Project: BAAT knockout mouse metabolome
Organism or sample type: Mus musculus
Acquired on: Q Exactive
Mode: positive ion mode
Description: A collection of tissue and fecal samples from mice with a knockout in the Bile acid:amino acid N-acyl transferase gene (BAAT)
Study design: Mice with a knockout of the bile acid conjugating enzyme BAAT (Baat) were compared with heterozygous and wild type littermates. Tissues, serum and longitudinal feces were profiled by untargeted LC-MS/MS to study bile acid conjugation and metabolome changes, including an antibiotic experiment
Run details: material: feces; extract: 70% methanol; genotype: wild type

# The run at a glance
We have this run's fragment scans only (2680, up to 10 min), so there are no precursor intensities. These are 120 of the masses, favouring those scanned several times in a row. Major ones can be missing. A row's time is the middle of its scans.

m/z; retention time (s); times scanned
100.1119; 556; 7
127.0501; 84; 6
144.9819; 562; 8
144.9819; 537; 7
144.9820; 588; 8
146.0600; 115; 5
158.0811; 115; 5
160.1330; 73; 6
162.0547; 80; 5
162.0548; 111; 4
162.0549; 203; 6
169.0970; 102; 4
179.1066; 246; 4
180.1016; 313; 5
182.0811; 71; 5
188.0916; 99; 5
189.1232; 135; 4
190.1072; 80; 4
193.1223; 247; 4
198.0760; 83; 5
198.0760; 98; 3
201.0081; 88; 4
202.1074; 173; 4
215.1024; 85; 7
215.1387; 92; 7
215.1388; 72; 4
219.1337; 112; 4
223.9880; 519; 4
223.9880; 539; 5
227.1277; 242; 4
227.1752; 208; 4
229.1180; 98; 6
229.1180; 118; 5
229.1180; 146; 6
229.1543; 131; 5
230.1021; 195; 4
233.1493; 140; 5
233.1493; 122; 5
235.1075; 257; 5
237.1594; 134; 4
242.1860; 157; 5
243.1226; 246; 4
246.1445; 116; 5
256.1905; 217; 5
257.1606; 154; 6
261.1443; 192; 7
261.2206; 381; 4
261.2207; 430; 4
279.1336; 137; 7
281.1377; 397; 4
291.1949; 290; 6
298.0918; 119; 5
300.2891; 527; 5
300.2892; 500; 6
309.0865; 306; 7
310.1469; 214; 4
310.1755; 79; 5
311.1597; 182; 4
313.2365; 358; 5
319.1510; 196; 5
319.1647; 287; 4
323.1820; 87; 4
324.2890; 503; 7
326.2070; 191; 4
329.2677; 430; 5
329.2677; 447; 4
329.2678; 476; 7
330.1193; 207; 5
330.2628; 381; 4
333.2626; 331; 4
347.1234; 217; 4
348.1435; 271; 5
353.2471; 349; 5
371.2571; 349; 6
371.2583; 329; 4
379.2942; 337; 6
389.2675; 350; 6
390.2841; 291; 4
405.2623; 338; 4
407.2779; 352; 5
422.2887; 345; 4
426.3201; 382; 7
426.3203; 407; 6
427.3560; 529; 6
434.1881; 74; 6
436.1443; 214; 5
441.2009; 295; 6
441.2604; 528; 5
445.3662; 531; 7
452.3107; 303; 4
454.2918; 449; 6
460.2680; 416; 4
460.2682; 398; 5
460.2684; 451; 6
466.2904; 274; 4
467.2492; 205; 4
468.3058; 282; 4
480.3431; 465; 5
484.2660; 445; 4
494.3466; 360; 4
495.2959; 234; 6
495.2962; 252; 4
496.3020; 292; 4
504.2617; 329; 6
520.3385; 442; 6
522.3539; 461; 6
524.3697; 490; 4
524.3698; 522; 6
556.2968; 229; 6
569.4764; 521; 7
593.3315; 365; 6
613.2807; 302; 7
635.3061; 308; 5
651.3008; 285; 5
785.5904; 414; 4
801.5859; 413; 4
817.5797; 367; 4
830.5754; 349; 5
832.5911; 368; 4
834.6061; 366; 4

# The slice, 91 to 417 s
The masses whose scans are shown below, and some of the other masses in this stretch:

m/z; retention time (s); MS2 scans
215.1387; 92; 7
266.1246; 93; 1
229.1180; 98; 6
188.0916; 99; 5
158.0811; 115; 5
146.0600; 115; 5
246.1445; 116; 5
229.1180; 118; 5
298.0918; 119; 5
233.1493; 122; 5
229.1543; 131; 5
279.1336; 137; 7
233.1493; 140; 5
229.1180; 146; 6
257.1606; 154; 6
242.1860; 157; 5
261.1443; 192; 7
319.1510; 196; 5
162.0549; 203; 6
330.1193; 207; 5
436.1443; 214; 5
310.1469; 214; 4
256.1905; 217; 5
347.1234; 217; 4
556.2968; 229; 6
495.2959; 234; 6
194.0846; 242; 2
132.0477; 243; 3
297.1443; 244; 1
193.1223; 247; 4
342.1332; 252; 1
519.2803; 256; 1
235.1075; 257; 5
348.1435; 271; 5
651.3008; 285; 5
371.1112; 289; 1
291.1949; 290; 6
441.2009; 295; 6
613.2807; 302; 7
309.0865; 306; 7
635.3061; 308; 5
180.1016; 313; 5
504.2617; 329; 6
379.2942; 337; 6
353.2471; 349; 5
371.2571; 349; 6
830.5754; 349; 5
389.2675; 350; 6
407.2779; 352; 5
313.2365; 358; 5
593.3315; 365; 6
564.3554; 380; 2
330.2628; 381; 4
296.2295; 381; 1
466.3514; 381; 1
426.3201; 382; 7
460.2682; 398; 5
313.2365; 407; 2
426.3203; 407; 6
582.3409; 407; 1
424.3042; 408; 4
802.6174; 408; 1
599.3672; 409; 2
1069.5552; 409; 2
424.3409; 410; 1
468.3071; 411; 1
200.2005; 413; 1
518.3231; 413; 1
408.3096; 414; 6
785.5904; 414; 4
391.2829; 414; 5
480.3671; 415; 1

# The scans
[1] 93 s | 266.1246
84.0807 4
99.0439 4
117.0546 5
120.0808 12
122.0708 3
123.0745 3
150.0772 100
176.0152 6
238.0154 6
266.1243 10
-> C11H16N5O3+; most likely C11H15N5O3 as [M+H]+. No structure assigned.
Candidates for C11H15N5O3 [M+H]+, with the chance of each:
N6-Methyl-deoxyadenosine, CNc1ncnc2c1ncn2C1CC(O)C(CO)O1 (0.18)
not listed (0.82)
Assigned peaks:
m/z 99.0439 C5H7O2+
m/z 117.0546 C5H9O3+
m/z 120.0808 C8H10N+
m/z 150.0772 C6H8N5+
m/z 266.1243 precursor

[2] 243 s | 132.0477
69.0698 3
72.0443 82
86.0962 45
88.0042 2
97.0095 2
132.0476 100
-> Ion formula C5H10NOS+; adduct and structure open. Possibly formed in the source.
Assigned peaks:
m/z 72.0443 C3H6NO+
m/z 132.0476 precursor

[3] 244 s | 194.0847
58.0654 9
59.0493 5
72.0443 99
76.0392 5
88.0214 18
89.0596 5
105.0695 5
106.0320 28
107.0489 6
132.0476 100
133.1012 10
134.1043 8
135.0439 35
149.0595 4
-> C7H16NO3S+; most likely C7H15NO3S as [M+H]+. No structure assigned.
Candidates for C7H15NO3S [M+H]+, with the chance of each:
CN(C)C(=S)OCCOCCO (in silico) (0.10)
CC(OCCO)SC(=O)N(C)C (in silico) (0.03)
not listed (0.87)
Assigned peaks:
m/z 58.0654 C3H8N+
m/z 59.0493 C3H7O+
m/z 72.0443 C3H6NO+
m/z 76.0392 C2H6NO2+
m/z 88.0214 C3H6NS+
m/z 89.0596 C4H9O2+
m/z 106.0320 C3H8NOS+
m/z 107.0489 C7H7O+
m/z 132.0476 C5H10NOS+

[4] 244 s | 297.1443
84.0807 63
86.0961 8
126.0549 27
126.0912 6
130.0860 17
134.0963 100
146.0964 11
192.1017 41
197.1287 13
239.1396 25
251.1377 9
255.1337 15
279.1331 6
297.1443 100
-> Tentative composition C14H21N2O5+.
Assigned peaks:
m/z 84.0807 C5H10N+
m/z 86.0961 C5H12N+
m/z 126.0549 C6H8NO2+
m/z 126.0912 C7H12NO+
m/z 130.0860 C6H12NO2+
m/z 134.0963 C9H12N+
m/z 146.0964 C10H12N+
m/z 192.1017 C11H14NO2+
m/z 197.1287 C10H17N2O2+
m/z 239.1396 C12H19N2O3+
m/z 251.1377 C13H19N2O3+
m/z 255.1337 C12H19N2O4+
m/z 279.1331 C14H19N2O4+
m/z 297.1443 precursor

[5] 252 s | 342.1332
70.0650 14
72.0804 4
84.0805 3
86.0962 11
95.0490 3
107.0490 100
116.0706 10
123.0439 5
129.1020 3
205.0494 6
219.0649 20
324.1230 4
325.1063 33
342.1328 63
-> Tentative composition C19H20NO5+.
Assigned peaks:
m/z 70.0650 C4H8N+
m/z 86.0962 C5H12N+
m/z 107.0490 C7H7O+
m/z 116.0706 C5H10NO2+
m/z 123.0439 C7H7O2+
m/z 205.0494 C11H9O4+
m/z 219.0649 C12H11O4+
m/z 324.1230 C19H18NO4+
m/z 325.1063 C19H17O5+
m/z 342.1328 precursor

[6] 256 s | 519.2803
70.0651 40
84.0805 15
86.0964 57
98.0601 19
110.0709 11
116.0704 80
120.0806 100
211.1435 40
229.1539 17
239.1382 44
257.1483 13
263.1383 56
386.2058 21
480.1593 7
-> C26H39N4O7+; most likely C26H38N4O7 as [M+H]+. No structure assigned. Class: Carboxylic acids and derivatives.
Assigned peaks:
m/z 70.0651 C4H8N+
m/z 84.0805 C5H10N+
m/z 86.0964 C5H12N+
m/z 98.0601 C5H8NO+
m/z 110.0709 C5H8N3+
m/z 116.0704 C5H10NO2+
m/z 120.0806 C8H10N+
m/z 211.1435 C11H19N2O2+
m/z 229.1539 C11H21N2O3+
m/z 239.1382 C12H19N2O3+
m/z 257.1483 C12H21N2O4+
m/z 263.1383 C14H19N2O3+
m/z 386.2058 C21H28N3O4+

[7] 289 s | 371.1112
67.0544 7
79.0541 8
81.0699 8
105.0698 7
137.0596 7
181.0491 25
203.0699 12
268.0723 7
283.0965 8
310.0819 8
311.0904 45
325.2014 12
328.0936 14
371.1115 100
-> C20H19O7+ fits the precursor's mass; [M+H]+ of C20H18O7. Structure not assigned.
Assigned peaks:
m/z 67.0544 C5H7+
m/z 79.0541 C6H7+
m/z 81.0699 C6H9+
m/z 105.0698 C8H9+
m/z 137.0596 C8H9O2+
m/z 181.0491 C9H9O4+
m/z 203.0699 C12H11O3+
m/z 268.0723 C16H12O4+•
m/z 283.0965 C17H15O4+
m/z 310.0819 C18H14O5+•
m/z 311.0904 C18H15O5+
m/z 328.0936 C18H16O6+•
m/z 371.1115 precursor

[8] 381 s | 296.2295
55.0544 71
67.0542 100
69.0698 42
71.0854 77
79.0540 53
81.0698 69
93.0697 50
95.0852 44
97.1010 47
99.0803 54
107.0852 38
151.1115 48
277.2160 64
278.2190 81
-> Ion formula C18H31O3+; adduct and structure open. The selected precursor is its M+1 isotope peak.

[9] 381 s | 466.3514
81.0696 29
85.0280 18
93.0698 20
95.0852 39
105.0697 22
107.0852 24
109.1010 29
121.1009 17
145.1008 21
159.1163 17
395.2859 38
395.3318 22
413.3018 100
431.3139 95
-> C27H48NO5+; most likely C27H44O5 as [M+NH4]+. No structure assigned. Class: Steroids and steroid derivatives.
Candidates for C27H44O5 [M+NH4]+, with the chance of each:
CC(C)CC1(O)CC(C)C2C1C(=O)C1C3C(O)C(O)C4CC(O)CCC4(C)C3CCC12C (0.11)
CC(CCC(O)C(C)C(=O)O)C1CCC2C3C(O)C=C4CC(O)CCC4(C)C3CCC12C (0.04)
C=CCC1C(O)C2C(CC(O)C3(C)C(C(C)CCC(=O)O)CCC23)C2(C)CCC(O)CC12 (0.04)
not listed (0.81)
Assigned peaks:
m/z 81.0696 C6H9+
m/z 85.0280 C4H5O2+
m/z 93.0698 C7H9+
m/z 95.0852 C7H11+
m/z 105.0697 C8H9+
m/z 107.0852 C8H11+
m/z 109.1010 C8H13+
m/z 121.1009 C9H13+
m/z 145.1008 C11H13+
m/z 159.1163 C12H15+
m/z 431.3139 C27H43O4+

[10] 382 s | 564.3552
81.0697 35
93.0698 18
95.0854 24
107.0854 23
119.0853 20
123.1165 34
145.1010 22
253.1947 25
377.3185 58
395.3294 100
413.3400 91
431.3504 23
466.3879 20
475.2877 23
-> Ion formula C28H54NO8S+; adduct and structure open. Class: Steroids and steroid derivatives.
Assigned peaks:
m/z 81.0697 C6H9+
m/z 93.0698 C7H9+
m/z 95.0854 C7H11+
m/z 107.0854 C8H11+
m/z 119.0853 C9H11+
m/z 123.1165 C9H15+
m/z 145.1010 C11H13+
m/z 253.1947 C19H25+
m/z 466.3879 C28H52NO4+
m/z 475.2877 C28H43O4S+

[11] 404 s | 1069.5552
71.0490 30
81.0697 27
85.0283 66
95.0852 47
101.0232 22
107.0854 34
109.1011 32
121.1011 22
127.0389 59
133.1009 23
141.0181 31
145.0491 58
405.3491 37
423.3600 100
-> [M+H]+ of C54H84O21: Soyasaponin bg, CC1=C(O)C(=O)CC(OC2CC(C)(C)CC3C4=CCC5C6(C)CCC(OC7OC(C(=O)O)C(O)C(O)C7OC7OC(CO)C(O)C(O)C7OC7OC(C)C(O)C(O)C7O)C(C)(CO)C6CCC5(C)C4(C)CCC23C)O1, or an isomer much like it.
Candidates, with the chance of each:
Soyasaponin bg, CC1=C(O)C(=O)CC(OC2CC(C)(C)CC3C4=CCC5C6(C)CCC(OC7OC(C(=O)O)C(O)C(O)C7OC7OC(CO)C(O)C(O)C7OC7OC(C)C(O)C(O)C7O)C(C)(CO)C6CCC5(C)C4(C)CCC23C)O1 as [M+H]+ (0.22)
Primulic acid, CC1OC(OC2C(OC3CCC4(C)C(CCC5(C)C4CC=C4C6CC(C)(C)CCC6(CO)C(O)CC45C)C3(C)C)OC(C(=O)O)C(OC3OC(COC4OC(CO)C(O)C(O)C4O)C(O)C(O)C3O)C2O)C(O)C(O)C1O as [M+H-2H2O]+ (0.03)
not listed (0.75)
Assigned peaks:
m/z 71.0490 C4H7O+
m/z 81.0697 C6H9+
m/z 85.0283 C4H5O2+
m/z 95.0852 C7H11+
m/z 101.0232 C4H5O3+
m/z 107.0854 C8H11+
m/z 109.1011 C8H13+
m/z 121.1011 C9H13+
m/z 127.0389 C6H7O3+
m/z 133.1009 C10H13+
m/z 141.0181 C6H5O4+
m/z 145.0491 C6H9O4+
m/z 405.3491 C30H45+
m/z 423.3600 C30H47O+

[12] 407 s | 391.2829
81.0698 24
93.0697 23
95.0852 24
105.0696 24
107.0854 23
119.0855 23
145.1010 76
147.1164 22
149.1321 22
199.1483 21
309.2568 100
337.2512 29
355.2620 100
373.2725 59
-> Putatively 12-Ketolithocholic acid (C24H38O4, [M+H]+): CC(CCC(=O)O)C1CCC2C3CCC4CC(O)CCC4(C)C3CC(=O)C12C. (Steroids and steroid derivatives).
Assigned peaks:
m/z 81.0698 C6H9+
m/z 93.0697 C7H9+
m/z 95.0852 C7H11+
m/z 105.0696 C8H9+
m/z 107.0854 C8H11+
m/z 119.0855 C9H11+
m/z 145.1010 C11H13+
m/z 147.1164 C11H15+
m/z 149.1321 C11H17+
m/z 199.1483 C15H19+
m/z 309.2568 C23H33+
m/z 337.2512 C24H33O+
m/z 355.2620 C24H35O2+
m/z 373.2725 C24H37O3+

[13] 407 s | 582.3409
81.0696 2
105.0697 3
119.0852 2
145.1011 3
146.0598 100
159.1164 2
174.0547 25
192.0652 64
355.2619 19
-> C34H48NO7+; most likely C34H47NO7 as [M+H]+. No structure assigned. Class: Steroids and steroid derivatives.
Candidates for C34H47NO7 [M+H]+, with the chance of each:
CC(CCC(=O)O)C1CCC2C3C(O)CC4CC(OC(=O)CC5C(=O)Nc6ccccc65)CCC4(C)C3CC(O)C12C (in silico) (0.17)
not listed (0.83)
Assigned peaks:
m/z 146.0598 C9H8NO+
m/z 174.0547 C10H8NO2+
m/z 192.0652 C10H10NO3+
m/z 355.2619 C24H35O2+

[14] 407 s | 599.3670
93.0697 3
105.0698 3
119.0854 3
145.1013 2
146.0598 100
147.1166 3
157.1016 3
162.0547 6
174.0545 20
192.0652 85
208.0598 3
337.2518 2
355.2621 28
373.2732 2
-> Elutes with scan 13, and together they fit one molecule, C34H47NO7, as [M+H]+ there and [M+NH4]+ here. That would make the ion C34H51N2O7+.
Candidates for C34H47NO7 [M+NH4]+, with the chance of each:
CC(CCC(=O)O)C1CCC2C3C(O)CC4CC(OC(=O)CC5C(=O)Nc6ccccc65)CCC4(C)C3CC(O)C12C (in silico) (0.15)
not listed (0.85)
Assigned peaks:
m/z 146.0598 C9H8NO+
m/z 162.0547 C9H8NO2+
m/z 174.0545 C10H8NO2+
m/z 192.0652 C10H10NO3+
m/z 355.2621 C24H35O2+

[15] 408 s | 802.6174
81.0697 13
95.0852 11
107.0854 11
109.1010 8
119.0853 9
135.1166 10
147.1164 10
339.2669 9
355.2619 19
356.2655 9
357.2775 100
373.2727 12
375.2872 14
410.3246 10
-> Ion formula C48H84NO8+; adduct and structure open. This ion alone may not settle the call.
Assigned peaks:
m/z 81.0697 C6H9+
m/z 95.0852 C7H11+
m/z 107.0854 C8H11+
m/z 109.1010 C8H13+
m/z 119.0853 C9H11+
m/z 135.1166 C10H15+
m/z 147.1164 C11H15+
m/z 339.2669 C24H35O+
m/z 355.2619 C24H35O2+
m/z 357.2775 C24H37O2+
m/z 373.2727 C24H37O3+
m/z 375.2872 C24H39O3+
m/z 410.3246 C24H44NO4+

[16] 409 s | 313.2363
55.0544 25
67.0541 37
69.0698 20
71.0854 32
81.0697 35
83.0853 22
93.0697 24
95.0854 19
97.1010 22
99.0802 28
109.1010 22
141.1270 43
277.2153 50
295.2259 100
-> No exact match. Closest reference: FA 18:2;O ([M+H]+ 297.2424), shifted by +15.9949 (+O). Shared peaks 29, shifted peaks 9. Ion C18H33O4+, neutral C18H32O4. The scaffold is a hypothesis.
Assigned peaks:
m/z 55.0544 C4H7+
m/z 67.0541 C5H7+
m/z 69.0698 C5H9+
m/z 71.0854 C5H11+
m/z 81.0697 C6H9+
m/z 83.0853 C6H11+
m/z 93.0697 C7H9+
m/z 95.0854 C7H11+
m/z 97.1010 C7H13+
m/z 99.0802 C6H11O+
m/z 109.1010 C8H13+
m/z 277.2153 C18H29O2+
m/z 295.2259 C18H31O3+

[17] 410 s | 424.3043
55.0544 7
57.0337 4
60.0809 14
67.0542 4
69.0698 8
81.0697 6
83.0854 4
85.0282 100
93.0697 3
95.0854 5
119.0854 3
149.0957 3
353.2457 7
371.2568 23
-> Lipid: CAR 17:3;O (C24H41NO5, [M+H]+). The places of the oxygens and of any double bond are not determined.
Assigned peaks:
m/z 55.0544 C4H7+
m/z 60.0809 C3H10N+
m/z 67.0542 C5H7+
m/z 69.0698 C5H9+
m/z 81.0697 C6H9+
m/z 83.0854 C6H11+
m/z 85.0282 C4H5O2+
m/z 95.0854 C7H11+
m/z 353.2457 C24H33O2+
m/z 371.2568 C24H35O3+

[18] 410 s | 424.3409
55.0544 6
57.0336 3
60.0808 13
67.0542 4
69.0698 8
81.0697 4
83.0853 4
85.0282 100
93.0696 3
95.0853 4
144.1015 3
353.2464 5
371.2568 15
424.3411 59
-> Ion formula C25H46NO4+; adduct and structure open. Class: Fatty Acyls.
Assigned peaks:
m/z 55.0544 C4H7+
m/z 60.0808 C3H10N+
m/z 69.0698 C5H9+
m/z 81.0697 C6H9+
m/z 83.0853 C6H11+
m/z 85.0282 C4H5O2+
m/z 424.3411 precursor

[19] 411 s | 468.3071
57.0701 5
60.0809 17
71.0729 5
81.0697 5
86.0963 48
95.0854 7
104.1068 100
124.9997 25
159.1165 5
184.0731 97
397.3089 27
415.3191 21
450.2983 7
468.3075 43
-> Level 3: LPC 14:0 | C22H46NO7P | [M+H]+.
Assigned peaks:
m/z 57.0701 C4H9+
m/z 60.0809 C3H10N+
m/z 81.0697 C6H9+
m/z 86.0963 C5H12N+
m/z 95.0854 C7H11+
m/z 104.1068 C5H14NO+
m/z 124.9997 C2H6O4P+
m/z 159.1165 C12H15+
m/z 184.0731 C5H15NO4P+
m/z 397.3089 C20H46O5P+
m/z 450.2983 C22H45NO6P+
m/z 468.3075 precursor

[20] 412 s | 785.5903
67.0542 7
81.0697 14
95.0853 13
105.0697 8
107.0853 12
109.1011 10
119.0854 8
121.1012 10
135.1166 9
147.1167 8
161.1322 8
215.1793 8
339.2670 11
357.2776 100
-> Ion formula C48H81O8+; adduct and structure open. Class: Steroids and steroid derivatives.
Assigned peaks:
m/z 67.0542 C5H7+
m/z 81.0697 C6H9+
m/z 95.0853 C7H11+
m/z 105.0697 C8H9+
m/z 107.0853 C8H11+
m/z 109.1011 C8H13+
m/z 119.0854 C9H11+
m/z 121.1012 C9H13+
m/z 135.1166 C10H15+
m/z 147.1167 C11H15+
m/z 161.1322 C12H17+
m/z 215.1793 C16H23+
m/z 339.2670 C24H35O+
m/z 357.2776 C24H37O2+

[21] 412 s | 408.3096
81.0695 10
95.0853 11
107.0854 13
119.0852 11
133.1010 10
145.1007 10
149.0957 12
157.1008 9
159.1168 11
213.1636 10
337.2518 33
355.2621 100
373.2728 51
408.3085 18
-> Ion formula C24H42NO4+; adduct and structure open. Class: Steroids and steroid derivatives.
Candidates for C24H38O4 [M+NH4]+, with the chance of each:
Apocholic acid, CC(CCC(=O)O)C1CCC2=C3CCC4CC(O)CCC4(C)C3CC(O)C21C (0.37)
7alpha-hydroxy-3-oxo-5beta-cholan-24-oate, CC(CCC(=O)O)C1CCC2C3C(O)CC4CC(=O)CCC4(C)C3CCC12C (0.07)
not listed (0.56)
Assigned peaks:
m/z 81.0695 C6H9+
m/z 95.0853 C7H11+
m/z 107.0854 C8H11+
m/z 119.0852 C9H11+
m/z 133.1010 C10H13+
m/z 145.1007 C11H13+
m/z 149.0957 C10H13O+
m/z 157.1008 C12H13+
m/z 159.1168 C12H15+
m/z 213.1636 C16H21+
m/z 337.2518 C24H33O+
m/z 355.2621 C24H35O2+
m/z 373.2728 C24H37O3+
m/z 408.3085 precursor

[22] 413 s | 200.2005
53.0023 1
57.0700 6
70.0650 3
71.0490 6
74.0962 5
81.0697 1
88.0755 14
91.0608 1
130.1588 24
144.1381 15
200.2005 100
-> C12H26NO+; most likely C12H25NO as [M+H]+. No structure assigned.
Candidates for C12H25NO [M+H]+, with the chance of each:
N,N-dibutylbutanamide, CCCCN(CCCC)C(=O)CCC (0.47)
not listed (0.53)
Assigned peaks:
m/z 57.0700 C4H9+
m/z 70.0650 C4H8N+
m/z 71.0490 C4H7O+
m/z 74.0962 C4H12N+
m/z 88.0755 C4H10NO+
m/z 130.1588 C8H20N+
m/z 144.1381 C8H18NO+
m/z 200.2005 precursor

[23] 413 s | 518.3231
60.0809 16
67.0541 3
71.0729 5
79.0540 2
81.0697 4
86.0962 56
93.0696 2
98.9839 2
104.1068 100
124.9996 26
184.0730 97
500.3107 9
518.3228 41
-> Level 3: LPC 18:3 | C26H48NO7P | [M+H]+.
Assigned peaks:
m/z 60.0809 C3H10N+
m/z 86.0962 C5H12N+
m/z 104.1068 C5H14NO+
m/z 124.9996 C2H6O4P+
m/z 184.0730 C5H15NO4P+
m/z 500.3107 C26H47NO6P+
m/z 518.3228 precursor

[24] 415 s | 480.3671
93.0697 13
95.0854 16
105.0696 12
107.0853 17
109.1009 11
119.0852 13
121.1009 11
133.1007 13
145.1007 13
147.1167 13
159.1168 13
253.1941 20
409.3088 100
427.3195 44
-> Ion formula C28H50NO5+; adduct and structure open. Class: Steroids and steroid derivatives.
Assigned peaks:
m/z 93.0697 C7H9+
m/z 95.0854 C7H11+
m/z 105.0696 C8H9+
m/z 107.0853 C8H11+
m/z 109.1009 C8H13+
m/z 119.0852 C9H11+
m/z 121.1009 C9H13+
m/z 133.1007 C10H13+
m/z 145.1007 C11H13+
m/z 147.1167 C11H15+
m/z 159.1168 C12H15+
m/z 253.1941 C19H25+
m/z 409.3088 C28H41O2+
m/z 427.3195 C28H43O3+

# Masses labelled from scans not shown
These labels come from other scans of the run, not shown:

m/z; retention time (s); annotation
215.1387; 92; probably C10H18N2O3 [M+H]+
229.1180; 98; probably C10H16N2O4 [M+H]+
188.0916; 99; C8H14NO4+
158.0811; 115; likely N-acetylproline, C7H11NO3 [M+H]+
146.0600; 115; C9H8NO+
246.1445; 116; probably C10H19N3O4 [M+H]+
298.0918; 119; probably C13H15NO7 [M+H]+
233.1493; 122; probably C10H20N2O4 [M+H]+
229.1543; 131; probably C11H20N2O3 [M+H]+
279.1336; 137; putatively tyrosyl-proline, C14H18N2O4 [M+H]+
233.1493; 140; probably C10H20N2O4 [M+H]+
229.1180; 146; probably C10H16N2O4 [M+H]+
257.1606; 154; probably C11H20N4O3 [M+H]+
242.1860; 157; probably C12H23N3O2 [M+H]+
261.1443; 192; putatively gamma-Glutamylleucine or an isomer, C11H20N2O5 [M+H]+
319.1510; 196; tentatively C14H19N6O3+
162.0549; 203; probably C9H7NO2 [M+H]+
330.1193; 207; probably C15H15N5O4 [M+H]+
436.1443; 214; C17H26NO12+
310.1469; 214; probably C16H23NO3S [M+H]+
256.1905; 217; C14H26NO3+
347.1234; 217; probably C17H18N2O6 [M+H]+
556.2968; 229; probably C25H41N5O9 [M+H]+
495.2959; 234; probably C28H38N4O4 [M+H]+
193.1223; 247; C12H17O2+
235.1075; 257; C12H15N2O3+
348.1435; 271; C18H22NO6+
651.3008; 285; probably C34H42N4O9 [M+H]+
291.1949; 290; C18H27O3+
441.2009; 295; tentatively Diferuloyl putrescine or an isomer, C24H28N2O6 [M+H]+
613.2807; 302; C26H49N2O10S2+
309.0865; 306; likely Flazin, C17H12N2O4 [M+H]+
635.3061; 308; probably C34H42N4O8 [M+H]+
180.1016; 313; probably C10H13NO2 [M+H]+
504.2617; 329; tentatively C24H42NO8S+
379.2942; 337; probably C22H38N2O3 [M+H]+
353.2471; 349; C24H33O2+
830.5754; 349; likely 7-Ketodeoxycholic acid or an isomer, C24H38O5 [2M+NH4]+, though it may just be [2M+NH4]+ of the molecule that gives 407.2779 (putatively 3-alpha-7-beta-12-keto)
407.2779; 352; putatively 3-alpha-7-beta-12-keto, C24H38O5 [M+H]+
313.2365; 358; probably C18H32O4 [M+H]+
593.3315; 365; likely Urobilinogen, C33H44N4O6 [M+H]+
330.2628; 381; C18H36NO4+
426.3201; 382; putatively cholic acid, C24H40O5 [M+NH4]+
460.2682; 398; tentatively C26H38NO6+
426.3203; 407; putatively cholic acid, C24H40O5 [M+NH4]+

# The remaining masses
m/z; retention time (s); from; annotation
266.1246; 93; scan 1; probably C11H15N5O3 [M+H]+
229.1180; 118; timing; probably [M+H-NH3]+ of the molecule that gives 246.1445 (C10H19N3O4)
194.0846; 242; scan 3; probably C7H15NO3S [M+H]+
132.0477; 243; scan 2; probably C5H10NOS+
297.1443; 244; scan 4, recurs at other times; tentatively C14H21N2O5+ (perhaps background, or a peak's tail)
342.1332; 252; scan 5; tentatively C19H20NO5+
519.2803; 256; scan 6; probably C26H38N4O7 [M+H]+
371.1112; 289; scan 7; probably C20H18O7 [M+H]+
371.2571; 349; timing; probably [M+H-2H2O]+ of the molecule that gives 407.2779 (putatively 3-alpha-7-beta-12-keto)
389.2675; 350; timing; probably [M+H-H2O]+ of the molecule that gives 407.2779 (putatively 3-alpha-7-beta-12-keto)
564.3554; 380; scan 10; C28H54NO8S+
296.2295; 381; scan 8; perhaps an isotope peak of C18H31O3+
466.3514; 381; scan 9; probably C27H44O5 [M+NH4]+
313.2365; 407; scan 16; probably C18H32O4 [M+H]+
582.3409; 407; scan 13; probably C34H47NO7 [M+H]+
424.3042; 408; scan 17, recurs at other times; CAR 17:3;O, C24H41NO5 [M+H]+ (perhaps background, or a peak's tail)
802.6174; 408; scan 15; probably C48H84NO8+
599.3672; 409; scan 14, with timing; probably [M+NH4]+ of the molecule that gives 582.3409 (C34H47NO7)
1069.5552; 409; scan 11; Soyasaponin bg or an isomer, C54H84O21 [M+H]+
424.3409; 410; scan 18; C25H46NO4+
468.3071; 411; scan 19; LPC 14:0, C22H46NO7P [M+H]+
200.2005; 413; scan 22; probably C12H25NO [M+H]+
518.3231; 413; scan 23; LPC 18:3, C26H48NO7P [M+H]+
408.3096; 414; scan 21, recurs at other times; C24H42NO4+ (perhaps background, or a peak's tail)
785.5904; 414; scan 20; C48H81O8+
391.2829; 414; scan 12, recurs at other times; putatively 12-Ketolithocholic acid, C24H38O4 [M+H]+ (perhaps background, or a peak's tail)
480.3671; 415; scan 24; C28H50NO5+

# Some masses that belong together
- At 116 s, 2 masses probably come from one molecule, C10H19N3O4: 246.1445 [M+H]+ and 229.1180 [M+H-NH3]+.
- At 352 s, 3 masses probably come from one molecule, putatively 3-alpha-7-beta-12-keto (C24H38O5): 407.2779 [M+H]+, 389.2675 [M+H-H2O]+ and 371.2571 [M+H-2H2O]+.
- At 407 s, 2 masses probably come from one molecule, C34H47NO7: 582.3409 [M+H]+ and 599.3672 [M+NH4]+.